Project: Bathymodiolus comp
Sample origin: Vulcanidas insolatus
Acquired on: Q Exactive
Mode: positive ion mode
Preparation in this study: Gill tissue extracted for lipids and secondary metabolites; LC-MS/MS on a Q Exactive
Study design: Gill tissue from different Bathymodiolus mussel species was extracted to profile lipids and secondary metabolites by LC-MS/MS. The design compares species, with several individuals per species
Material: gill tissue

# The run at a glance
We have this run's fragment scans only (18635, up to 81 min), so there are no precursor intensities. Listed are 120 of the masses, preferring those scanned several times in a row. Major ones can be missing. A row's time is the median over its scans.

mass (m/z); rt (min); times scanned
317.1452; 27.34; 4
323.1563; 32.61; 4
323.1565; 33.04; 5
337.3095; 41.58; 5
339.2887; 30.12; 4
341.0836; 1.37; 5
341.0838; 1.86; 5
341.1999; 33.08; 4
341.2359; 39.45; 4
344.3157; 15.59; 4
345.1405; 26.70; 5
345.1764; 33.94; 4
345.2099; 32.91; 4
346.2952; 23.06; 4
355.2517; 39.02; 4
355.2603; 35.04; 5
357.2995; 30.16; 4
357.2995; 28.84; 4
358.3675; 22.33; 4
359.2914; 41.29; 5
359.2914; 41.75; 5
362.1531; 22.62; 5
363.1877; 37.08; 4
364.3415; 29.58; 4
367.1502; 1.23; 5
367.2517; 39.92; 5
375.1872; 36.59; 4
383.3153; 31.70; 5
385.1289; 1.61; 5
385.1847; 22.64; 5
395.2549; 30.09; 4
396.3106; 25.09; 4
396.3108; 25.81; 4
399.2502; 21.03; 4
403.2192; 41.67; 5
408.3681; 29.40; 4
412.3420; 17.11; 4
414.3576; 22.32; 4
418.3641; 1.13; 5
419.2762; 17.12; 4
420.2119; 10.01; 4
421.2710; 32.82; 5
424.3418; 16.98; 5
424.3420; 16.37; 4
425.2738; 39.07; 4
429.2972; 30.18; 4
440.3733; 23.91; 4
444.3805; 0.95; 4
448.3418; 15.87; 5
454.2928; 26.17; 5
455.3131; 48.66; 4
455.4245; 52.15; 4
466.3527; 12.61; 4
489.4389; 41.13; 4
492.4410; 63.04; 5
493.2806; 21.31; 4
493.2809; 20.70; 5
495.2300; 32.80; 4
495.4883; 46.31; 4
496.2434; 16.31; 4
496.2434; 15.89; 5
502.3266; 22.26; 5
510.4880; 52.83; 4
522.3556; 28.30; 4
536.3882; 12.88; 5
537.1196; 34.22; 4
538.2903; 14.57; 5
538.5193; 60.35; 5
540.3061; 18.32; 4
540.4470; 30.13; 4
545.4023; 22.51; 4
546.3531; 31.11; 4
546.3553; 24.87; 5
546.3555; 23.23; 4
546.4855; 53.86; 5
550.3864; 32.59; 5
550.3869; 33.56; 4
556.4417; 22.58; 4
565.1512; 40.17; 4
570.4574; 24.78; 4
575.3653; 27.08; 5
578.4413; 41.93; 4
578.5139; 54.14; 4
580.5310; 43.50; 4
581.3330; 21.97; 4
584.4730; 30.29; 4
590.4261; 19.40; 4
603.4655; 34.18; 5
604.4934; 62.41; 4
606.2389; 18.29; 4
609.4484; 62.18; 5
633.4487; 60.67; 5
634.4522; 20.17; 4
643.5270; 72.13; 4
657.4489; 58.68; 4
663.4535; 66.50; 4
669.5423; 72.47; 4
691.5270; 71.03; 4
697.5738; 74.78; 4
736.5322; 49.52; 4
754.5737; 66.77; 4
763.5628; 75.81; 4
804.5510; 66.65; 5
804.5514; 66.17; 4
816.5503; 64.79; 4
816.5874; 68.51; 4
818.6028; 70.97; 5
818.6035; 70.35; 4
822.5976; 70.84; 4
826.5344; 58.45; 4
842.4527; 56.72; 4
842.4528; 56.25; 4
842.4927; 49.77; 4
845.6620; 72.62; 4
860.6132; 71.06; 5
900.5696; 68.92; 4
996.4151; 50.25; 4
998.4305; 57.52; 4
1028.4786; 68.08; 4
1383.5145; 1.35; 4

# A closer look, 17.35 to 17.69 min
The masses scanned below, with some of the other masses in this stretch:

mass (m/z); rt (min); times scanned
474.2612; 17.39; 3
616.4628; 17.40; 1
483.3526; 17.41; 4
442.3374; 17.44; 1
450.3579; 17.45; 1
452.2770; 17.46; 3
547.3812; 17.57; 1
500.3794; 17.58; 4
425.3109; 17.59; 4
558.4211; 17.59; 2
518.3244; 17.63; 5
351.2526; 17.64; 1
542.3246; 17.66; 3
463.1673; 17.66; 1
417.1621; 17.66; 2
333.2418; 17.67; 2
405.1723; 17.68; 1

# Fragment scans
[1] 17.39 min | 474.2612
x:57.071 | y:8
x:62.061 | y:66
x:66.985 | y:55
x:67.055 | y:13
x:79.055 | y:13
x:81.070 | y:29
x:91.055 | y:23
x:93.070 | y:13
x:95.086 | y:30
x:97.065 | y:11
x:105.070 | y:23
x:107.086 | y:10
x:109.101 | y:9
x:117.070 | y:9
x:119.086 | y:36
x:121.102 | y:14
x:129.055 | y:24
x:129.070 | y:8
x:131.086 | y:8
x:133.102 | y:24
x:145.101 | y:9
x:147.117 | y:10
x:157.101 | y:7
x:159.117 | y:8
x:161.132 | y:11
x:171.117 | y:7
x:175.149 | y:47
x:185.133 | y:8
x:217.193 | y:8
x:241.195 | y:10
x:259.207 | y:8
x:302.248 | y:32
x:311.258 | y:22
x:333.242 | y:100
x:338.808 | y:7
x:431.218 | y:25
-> [M+H]+ of LPE 18:4, C23H40NO7P (rule-based lipid annotation). Double-bond position and branching are not determined.
Assigned peaks:
311.258: C19H35O3+
302.248: C20H32NO+
259.207: C18H27O+
241.195: C18H25+
185.133: C14H17+
175.149: C13H19+
171.117: C13H15+
161.132: C12H17+
159.117: C12H15+
157.101: C12H13+
147.117: C11H15+
145.101: C11H13+
133.102: C10H13+
131.086: C10H11+
129.070: C10H9+
129.055: C6H9O3+
121.102: C9H13+
119.086: C9H11+
117.070: C9H9+
109.101: C8H13+
107.086: C8H11+
105.070: C8H9+
97.065: C6H9O+
95.086: C7H11+
93.070: C7H9+
91.055: C7H7+
81.070: C6H9+
79.055: C6H7+
67.055: C5H7+
62.061: C2H8NO+
57.071: C4H9+

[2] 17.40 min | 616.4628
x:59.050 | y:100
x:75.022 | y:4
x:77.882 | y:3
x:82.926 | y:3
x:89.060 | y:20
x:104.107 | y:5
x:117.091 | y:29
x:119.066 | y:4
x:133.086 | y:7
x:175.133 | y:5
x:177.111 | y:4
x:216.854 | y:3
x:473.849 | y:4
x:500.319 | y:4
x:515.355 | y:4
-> PPG (10), CC(O)COC(C)COC(C)COC(C)COC(C)COC(C)COC(C)COC(C)COC(C)COC(C)CO or a close isomer (C30H62O11, [M+NH4]+). (p = 0.93). Class: Organooxygen compounds.
Assigned peaks:
175.133: C9H19O3+
133.086: C6H13O3+
117.091: C6H13O2+
89.060: C4H9O2+
59.050: C3H7O+
Chance of each structure for C30H62O11 [M+NH4]+:
PPG (10), CC(O)COC(C)COC(C)COC(C)COC(C)COC(C)COC(C)COC(C)COC(C)COC(C)CO (0.33)
not listed (0.67)

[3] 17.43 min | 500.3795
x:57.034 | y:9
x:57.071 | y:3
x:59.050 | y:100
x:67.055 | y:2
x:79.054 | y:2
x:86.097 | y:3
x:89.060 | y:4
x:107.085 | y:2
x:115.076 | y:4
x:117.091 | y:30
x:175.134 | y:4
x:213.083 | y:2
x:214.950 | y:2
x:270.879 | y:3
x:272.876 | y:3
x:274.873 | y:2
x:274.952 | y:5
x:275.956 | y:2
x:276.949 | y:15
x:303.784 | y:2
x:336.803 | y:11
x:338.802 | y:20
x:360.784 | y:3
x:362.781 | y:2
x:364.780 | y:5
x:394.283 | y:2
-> PPG (8), CC(O)COC(C)COC(C)COC(C)COC(C)COC(C)COC(C)COC(C)CO or a close isomer (C24H50O9, [M+NH4]+). (p = 0.97).
Assigned peaks:
175.134: C9H19O3+
117.091: C6H13O2+
115.076: C6H11O2+
89.060: C4H9O2+
59.050: C3H7O+
57.034: C3H5O+
Chance of each structure for C24H50O9 [M+NH4]+:
PPG (8), CC(O)COC(C)COC(C)COC(C)COC(C)COC(C)COC(C)COC(C)CO (0.40)
CC(O)COC(C)COC(C)COC(C)COCC(C)OCC(C)OCC(C)OCC(C)O (0.10)
not listed (0.50)

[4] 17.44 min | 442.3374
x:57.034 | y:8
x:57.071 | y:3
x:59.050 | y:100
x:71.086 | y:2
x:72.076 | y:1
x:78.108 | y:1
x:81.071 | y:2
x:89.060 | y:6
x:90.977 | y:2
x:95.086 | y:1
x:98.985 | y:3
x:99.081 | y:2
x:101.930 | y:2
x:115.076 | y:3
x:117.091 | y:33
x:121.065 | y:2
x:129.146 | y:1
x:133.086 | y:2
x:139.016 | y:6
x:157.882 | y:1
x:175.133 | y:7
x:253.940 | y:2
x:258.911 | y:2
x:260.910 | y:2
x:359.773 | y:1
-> PPG (7), CC(O)COC(C)COC(C)COC(C)COC(C)COC(C)COC(C)CO or a close isomer (C21H44O8, [M+NH4]+). (p = 0.92). Class: Organooxygen compounds.
Assigned peaks:
175.133: C9H19O3+
117.091: C6H13O2+
89.060: C4H9O2+
59.050: C3H7O+
57.034: C3H5O+
Chance of each structure for C21H44O8 [M+NH4]+:
PPG (7), CC(O)COC(C)COC(C)COC(C)COC(C)COC(C)COC(C)CO (0.34)
CC(O)COCC(C)OCC(C)OCC(C)OCC(C)OCC(C)OCC(C)O (0.06)
not listed (0.60)

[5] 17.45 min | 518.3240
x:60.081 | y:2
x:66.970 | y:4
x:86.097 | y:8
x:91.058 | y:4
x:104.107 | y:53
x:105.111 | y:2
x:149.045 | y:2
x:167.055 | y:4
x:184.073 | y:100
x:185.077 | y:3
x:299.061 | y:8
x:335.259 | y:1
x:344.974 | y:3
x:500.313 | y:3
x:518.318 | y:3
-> [M+H]+ of LPC 18:3, C26H48NO7P (rule-based lipid annotation).
Assigned peaks:
184.073: C5H15NO4P+
104.107: C5H14NO+
86.097: C5H12N+

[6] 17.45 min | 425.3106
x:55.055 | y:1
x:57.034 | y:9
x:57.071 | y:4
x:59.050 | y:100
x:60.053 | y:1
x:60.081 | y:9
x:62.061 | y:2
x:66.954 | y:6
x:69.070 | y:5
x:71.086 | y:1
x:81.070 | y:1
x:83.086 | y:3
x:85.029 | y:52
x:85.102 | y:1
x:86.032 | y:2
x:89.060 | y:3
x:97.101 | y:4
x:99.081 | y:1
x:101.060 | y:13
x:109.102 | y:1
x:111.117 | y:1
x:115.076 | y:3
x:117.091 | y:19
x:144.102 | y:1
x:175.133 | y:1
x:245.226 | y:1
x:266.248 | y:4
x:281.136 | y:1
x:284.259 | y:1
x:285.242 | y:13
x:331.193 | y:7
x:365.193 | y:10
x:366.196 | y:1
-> PPG (7), CC(O)COC(C)COC(C)COC(C)COC(C)COC(C)COC(C)CO or a close isomer (C21H44O8, [M+H]+). (p = 0.92). Class: Organooxygen compounds.
Assigned peaks:
117.091: C6H13O2+
101.060: C5H9O2+
85.029: C4H5O2+
69.070: C5H9+
59.050: C3H7O+
57.034: C3H5O+
Chance of each structure for C21H44O8 [M+H]+:
PPG (7), CC(O)COC(C)COC(C)COC(C)COC(C)COC(C)COC(C)CO (0.33)
CC(O)COCC(C)OCC(C)OCC(C)OCC(C)OCC(C)OCC(C)O (0.03)
not listed (0.64)

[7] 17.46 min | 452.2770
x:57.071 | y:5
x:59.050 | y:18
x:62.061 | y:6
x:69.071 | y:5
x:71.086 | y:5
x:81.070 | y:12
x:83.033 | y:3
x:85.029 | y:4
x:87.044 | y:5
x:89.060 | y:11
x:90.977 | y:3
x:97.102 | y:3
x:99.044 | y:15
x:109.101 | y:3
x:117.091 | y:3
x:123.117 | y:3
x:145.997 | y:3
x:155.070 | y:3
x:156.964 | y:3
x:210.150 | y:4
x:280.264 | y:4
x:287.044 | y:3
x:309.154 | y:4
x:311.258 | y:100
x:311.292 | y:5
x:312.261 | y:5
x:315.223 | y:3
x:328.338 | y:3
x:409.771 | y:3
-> Lipid: LPE 16:1 (C21H42NO7P, [M+H]+).
Assigned peaks:
280.264: C18H34NO+
99.044: C5H7O2+
89.060: C4H9O2+
87.044: C4H7O2+
81.070: C6H9+
71.086: C5H11+
69.071: C5H9+
62.061: C2H8NO+
59.050: C3H7O+
57.071: C4H9+

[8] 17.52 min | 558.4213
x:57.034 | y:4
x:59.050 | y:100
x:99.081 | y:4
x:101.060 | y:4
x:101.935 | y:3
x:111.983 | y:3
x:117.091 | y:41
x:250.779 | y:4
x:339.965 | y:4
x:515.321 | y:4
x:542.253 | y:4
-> PPG (9), CC(O)COC(C)COC(C)COC(C)COC(C)COC(C)COC(C)COC(C)COC(C)CO or a close isomer (C27H56O10, [M+NH4]+). (p = 0.92).
Assigned peaks:
117.091: C6H13O2+
101.060: C5H9O2+
59.050: C3H7O+
57.034: C3H5O+
Chance of each structure for C27H56O10 [M+NH4]+:
PPG (9), CC(O)COC(C)COC(C)COC(C)COC(C)COC(C)COC(C)COC(C)COC(C)CO (0.48)
not listed (0.52)

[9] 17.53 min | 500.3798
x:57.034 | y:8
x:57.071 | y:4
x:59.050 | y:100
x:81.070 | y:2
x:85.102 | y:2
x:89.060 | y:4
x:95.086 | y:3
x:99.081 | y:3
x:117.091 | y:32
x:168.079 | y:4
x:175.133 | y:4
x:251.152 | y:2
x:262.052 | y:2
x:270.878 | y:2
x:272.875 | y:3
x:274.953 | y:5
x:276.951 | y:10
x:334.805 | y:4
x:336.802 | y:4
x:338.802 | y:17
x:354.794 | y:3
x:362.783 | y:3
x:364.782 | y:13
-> PPG (8), CC(O)COC(C)COC(C)COC(C)COC(C)COC(C)COC(C)COC(C)CO or a close isomer (C24H50O9, [M+NH4]+). (p = 0.97). Class: Organooxygen compounds.
Assigned peaks:
117.091: C6H13O2+
59.050: C3H7O+
57.034: C3H5O+
Chance of each structure for C24H50O9 [M+NH4]+:
PPG (8), CC(O)COC(C)COC(C)COC(C)COC(C)COC(C)COC(C)COC(C)CO (0.40)
CC(O)COC(C)COC(C)COC(C)COCC(C)OCC(C)OCC(C)OCC(C)O (0.10)
not listed (0.50)

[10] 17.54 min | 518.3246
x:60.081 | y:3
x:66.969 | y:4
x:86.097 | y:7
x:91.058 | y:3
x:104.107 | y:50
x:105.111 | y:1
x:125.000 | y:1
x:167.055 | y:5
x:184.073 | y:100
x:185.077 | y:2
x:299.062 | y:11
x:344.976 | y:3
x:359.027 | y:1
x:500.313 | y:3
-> Lipid: LPC 18:3 (C26H48NO7P, [M+H]+).
Assigned peaks:
184.073: C5H15NO4P+
104.107: C5H14NO+
86.097: C5H12N+

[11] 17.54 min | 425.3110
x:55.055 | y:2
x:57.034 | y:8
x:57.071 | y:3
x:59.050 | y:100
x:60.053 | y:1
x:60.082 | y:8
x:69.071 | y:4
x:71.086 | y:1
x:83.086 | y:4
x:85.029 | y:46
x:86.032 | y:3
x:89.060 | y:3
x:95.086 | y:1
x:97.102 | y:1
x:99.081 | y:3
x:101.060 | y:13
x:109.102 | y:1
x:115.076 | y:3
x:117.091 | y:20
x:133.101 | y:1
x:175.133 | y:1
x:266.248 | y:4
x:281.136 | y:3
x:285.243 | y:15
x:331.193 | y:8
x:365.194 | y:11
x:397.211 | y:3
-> PPG (7), CC(O)COC(C)COC(C)COC(C)COC(C)COC(C)COC(C)CO or a close isomer (C21H44O8, [M+H]+). (p = 0.93). Class: Organooxygen compounds.
Assigned peaks:
117.091: C6H13O2+
101.060: C5H9O2+
85.029: C4H5O2+
83.086: C6H11+
69.071: C5H9+
59.050: C3H7O+
57.034: C3H5O+
Chance of each structure for C21H44O8 [M+H]+:
PPG (7), CC(O)COC(C)COC(C)COC(C)COC(C)COC(C)COC(C)CO (0.33)
CC(O)COCC(C)OCC(C)OCC(C)OCC(C)OCC(C)OCC(C)O (0.03)
not listed (0.64)

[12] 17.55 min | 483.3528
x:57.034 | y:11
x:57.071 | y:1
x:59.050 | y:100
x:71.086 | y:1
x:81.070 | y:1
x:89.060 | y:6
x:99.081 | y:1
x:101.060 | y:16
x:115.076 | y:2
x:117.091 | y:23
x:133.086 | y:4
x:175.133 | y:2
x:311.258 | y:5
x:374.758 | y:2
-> [M+H]+, C24H50O9, CC(O)COC(C)COC(C)COC(C)COC(C)COC(C)COC(C)COC(C)CO, PPG (8) [level 2]. Class: Organic oxygen compounds / Organooxygen compounds.
Assigned peaks:
175.133: C9H19O3+
117.091: C6H13O2+
115.076: C6H11O2+
99.081: C6H11O+
59.050: C3H7O+
57.034: C3H5O+

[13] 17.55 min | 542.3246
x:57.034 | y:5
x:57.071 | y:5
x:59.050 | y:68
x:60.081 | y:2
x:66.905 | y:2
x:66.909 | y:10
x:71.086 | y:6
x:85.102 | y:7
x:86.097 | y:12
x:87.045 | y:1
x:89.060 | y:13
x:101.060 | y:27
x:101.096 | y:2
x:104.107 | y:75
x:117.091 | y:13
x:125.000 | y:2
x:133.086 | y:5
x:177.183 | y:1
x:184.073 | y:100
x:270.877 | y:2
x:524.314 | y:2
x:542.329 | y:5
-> Level 3: LPC 20:5 | C28H48NO7P | [M+H]+. The chain is known only by its carbons and double bonds.
Assigned peaks:
542.329: C28H49NO7P+ (precursor)
184.073: C5H15NO4P+
117.091: C6H13O2+
104.107: C5H14NO+
101.060: C5H9O2+
86.097: C5H12N+
85.102: C6H13+
71.086: C5H11+
59.050: C3H7O+
57.071: C4H9+
57.034: C3H5O+

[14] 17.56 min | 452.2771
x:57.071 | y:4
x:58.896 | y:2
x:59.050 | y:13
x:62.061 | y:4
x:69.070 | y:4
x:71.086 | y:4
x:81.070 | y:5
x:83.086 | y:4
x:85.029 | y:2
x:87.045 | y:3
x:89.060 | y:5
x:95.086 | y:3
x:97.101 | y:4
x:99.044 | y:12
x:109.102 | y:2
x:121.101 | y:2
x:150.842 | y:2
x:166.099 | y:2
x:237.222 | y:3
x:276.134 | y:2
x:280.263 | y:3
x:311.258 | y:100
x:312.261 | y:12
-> Fragments are those of a lysophosphatidylethanolamine. Mass fits LPE 16:1, C21H42NO7P, as [M+H]+.
Assigned peaks:
99.044: C5H7O2+
89.060: C4H9O2+
81.070: C6H9+
71.086: C5H11+
59.050: C3H7O+

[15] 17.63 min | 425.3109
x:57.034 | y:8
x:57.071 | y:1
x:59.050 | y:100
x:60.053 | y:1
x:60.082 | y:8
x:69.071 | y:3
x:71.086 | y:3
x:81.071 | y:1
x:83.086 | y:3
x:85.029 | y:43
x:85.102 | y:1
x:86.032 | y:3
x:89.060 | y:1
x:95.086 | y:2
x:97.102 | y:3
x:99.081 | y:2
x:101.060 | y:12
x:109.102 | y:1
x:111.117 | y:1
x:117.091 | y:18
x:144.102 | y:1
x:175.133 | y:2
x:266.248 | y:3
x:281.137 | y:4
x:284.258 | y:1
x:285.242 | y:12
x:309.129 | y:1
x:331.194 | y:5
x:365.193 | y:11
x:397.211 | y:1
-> PPG (7), CC(O)COC(C)COC(C)COC(C)COC(C)COC(C)COC(C)CO or a close isomer (C21H44O8, [M+H]+). (p = 0.93). Class: Organooxygen compounds.
Assigned peaks:
117.091: C6H13O2+
101.060: C5H9O2+
85.029: C4H5O2+
59.050: C3H7O+
57.034: C3H5O+
Chance of each structure for C21H44O8 [M+H]+:
PPG (7), CC(O)COC(C)COC(C)COC(C)COC(C)COC(C)COC(C)CO (0.33)
CC(O)COCC(C)OCC(C)OCC(C)OCC(C)OCC(C)OCC(C)O (0.03)
not listed (0.64)

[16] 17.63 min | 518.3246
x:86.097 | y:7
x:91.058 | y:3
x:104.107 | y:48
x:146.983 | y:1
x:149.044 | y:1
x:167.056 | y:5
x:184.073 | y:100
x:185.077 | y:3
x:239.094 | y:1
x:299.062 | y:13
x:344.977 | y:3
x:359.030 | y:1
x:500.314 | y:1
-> [M+H]+ of LPC 18:3, C26H48NO7P (rule-based lipid annotation).
Assigned peaks:
184.073: C5H15NO4P+
104.107: C5H14NO+
86.097: C5H12N+

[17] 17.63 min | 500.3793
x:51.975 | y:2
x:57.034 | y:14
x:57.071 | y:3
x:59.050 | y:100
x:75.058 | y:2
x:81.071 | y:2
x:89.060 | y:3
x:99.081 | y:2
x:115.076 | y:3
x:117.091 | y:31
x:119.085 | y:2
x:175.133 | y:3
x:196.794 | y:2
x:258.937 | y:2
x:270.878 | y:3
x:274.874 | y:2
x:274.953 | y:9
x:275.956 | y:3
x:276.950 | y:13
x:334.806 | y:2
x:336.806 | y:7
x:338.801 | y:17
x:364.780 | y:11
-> PPG (8), CC(O)COC(C)COC(C)COC(C)COC(C)COC(C)COC(C)COC(C)CO or a close isomer (C24H50O9, [M+NH4]+). (p = 0.97). Class: Organooxygen compounds.
Assigned peaks:
117.091: C6H13O2+
59.050: C3H7O+
57.034: C3H5O+
Chance of each structure for C24H50O9 [M+NH4]+:
PPG (8), CC(O)COC(C)COC(C)COC(C)COC(C)COC(C)COC(C)COC(C)CO (0.40)
CC(O)COC(C)COC(C)COC(C)COCC(C)OCC(C)OCC(C)OCC(C)O (0.10)
not listed (0.50)

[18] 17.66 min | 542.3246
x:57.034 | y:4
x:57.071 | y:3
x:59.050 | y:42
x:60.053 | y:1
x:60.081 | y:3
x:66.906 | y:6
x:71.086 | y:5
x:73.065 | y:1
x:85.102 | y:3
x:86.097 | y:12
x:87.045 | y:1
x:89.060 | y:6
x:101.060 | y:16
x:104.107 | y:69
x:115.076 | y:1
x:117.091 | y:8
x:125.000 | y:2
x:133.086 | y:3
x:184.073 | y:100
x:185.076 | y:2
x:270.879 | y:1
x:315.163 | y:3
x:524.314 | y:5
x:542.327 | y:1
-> lysophosphatidylcholine; LPC 20:5; C28H48NO7P; [M+H]+.
Assigned peaks:
542.327: C28H49NO7P+ (precursor)
524.314: C28H47NO6P+
184.073: C5H15NO4P+
117.091: C6H13O2+
104.107: C5H14NO+
101.060: C5H9O2+
86.097: C5H12N+
71.086: C5H11+
59.050: C3H7O+

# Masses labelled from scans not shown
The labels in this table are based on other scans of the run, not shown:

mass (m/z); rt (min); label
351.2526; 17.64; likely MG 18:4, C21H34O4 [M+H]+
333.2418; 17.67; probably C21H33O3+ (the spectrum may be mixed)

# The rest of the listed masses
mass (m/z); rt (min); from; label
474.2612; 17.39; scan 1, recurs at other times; LPE 18:4, C23H40NO7P [M+H]+ (perhaps background, or a peak's tail)
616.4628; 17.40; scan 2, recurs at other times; PPG (10) or an isomer, C30H62O11 [M+NH4]+, usually a lab contaminant (perhaps background, or a peak's tail)
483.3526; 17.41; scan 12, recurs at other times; putatively PPG (8), C24H50O9 [M+H]+, usually a lab contaminant (perhaps background, or a peak's tail)
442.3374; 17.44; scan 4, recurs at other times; PPG (7) or an isomer, C21H44O8 [M+NH4]+, usually a lab contaminant (perhaps background, or a peak's tail)
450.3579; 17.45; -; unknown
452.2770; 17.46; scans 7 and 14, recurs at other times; LPE 16:1, C21H42NO7P [M+H]+ (perhaps background, or a peak's tail)
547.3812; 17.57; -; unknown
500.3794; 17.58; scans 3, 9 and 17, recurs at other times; PPG (8) or an isomer, C24H50O9 [M+NH4]+, usually a lab contaminant (perhaps background, or a peak's tail)
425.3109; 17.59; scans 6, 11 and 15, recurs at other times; PPG (7) or an isomer, C21H44O8 [M+H]+, usually a lab contaminant (perhaps background, or a peak's tail)
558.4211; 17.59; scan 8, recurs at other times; PPG (9) or an isomer, C27H56O10 [M+NH4]+, usually a lab contaminant (perhaps background, or a peak's tail)
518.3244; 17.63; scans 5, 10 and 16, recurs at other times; LPC 18:3, C26H48NO7P [M+H]+ (perhaps background, or a peak's tail)
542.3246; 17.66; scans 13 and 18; LPC 20:5, C28H48NO7P [M+H]+
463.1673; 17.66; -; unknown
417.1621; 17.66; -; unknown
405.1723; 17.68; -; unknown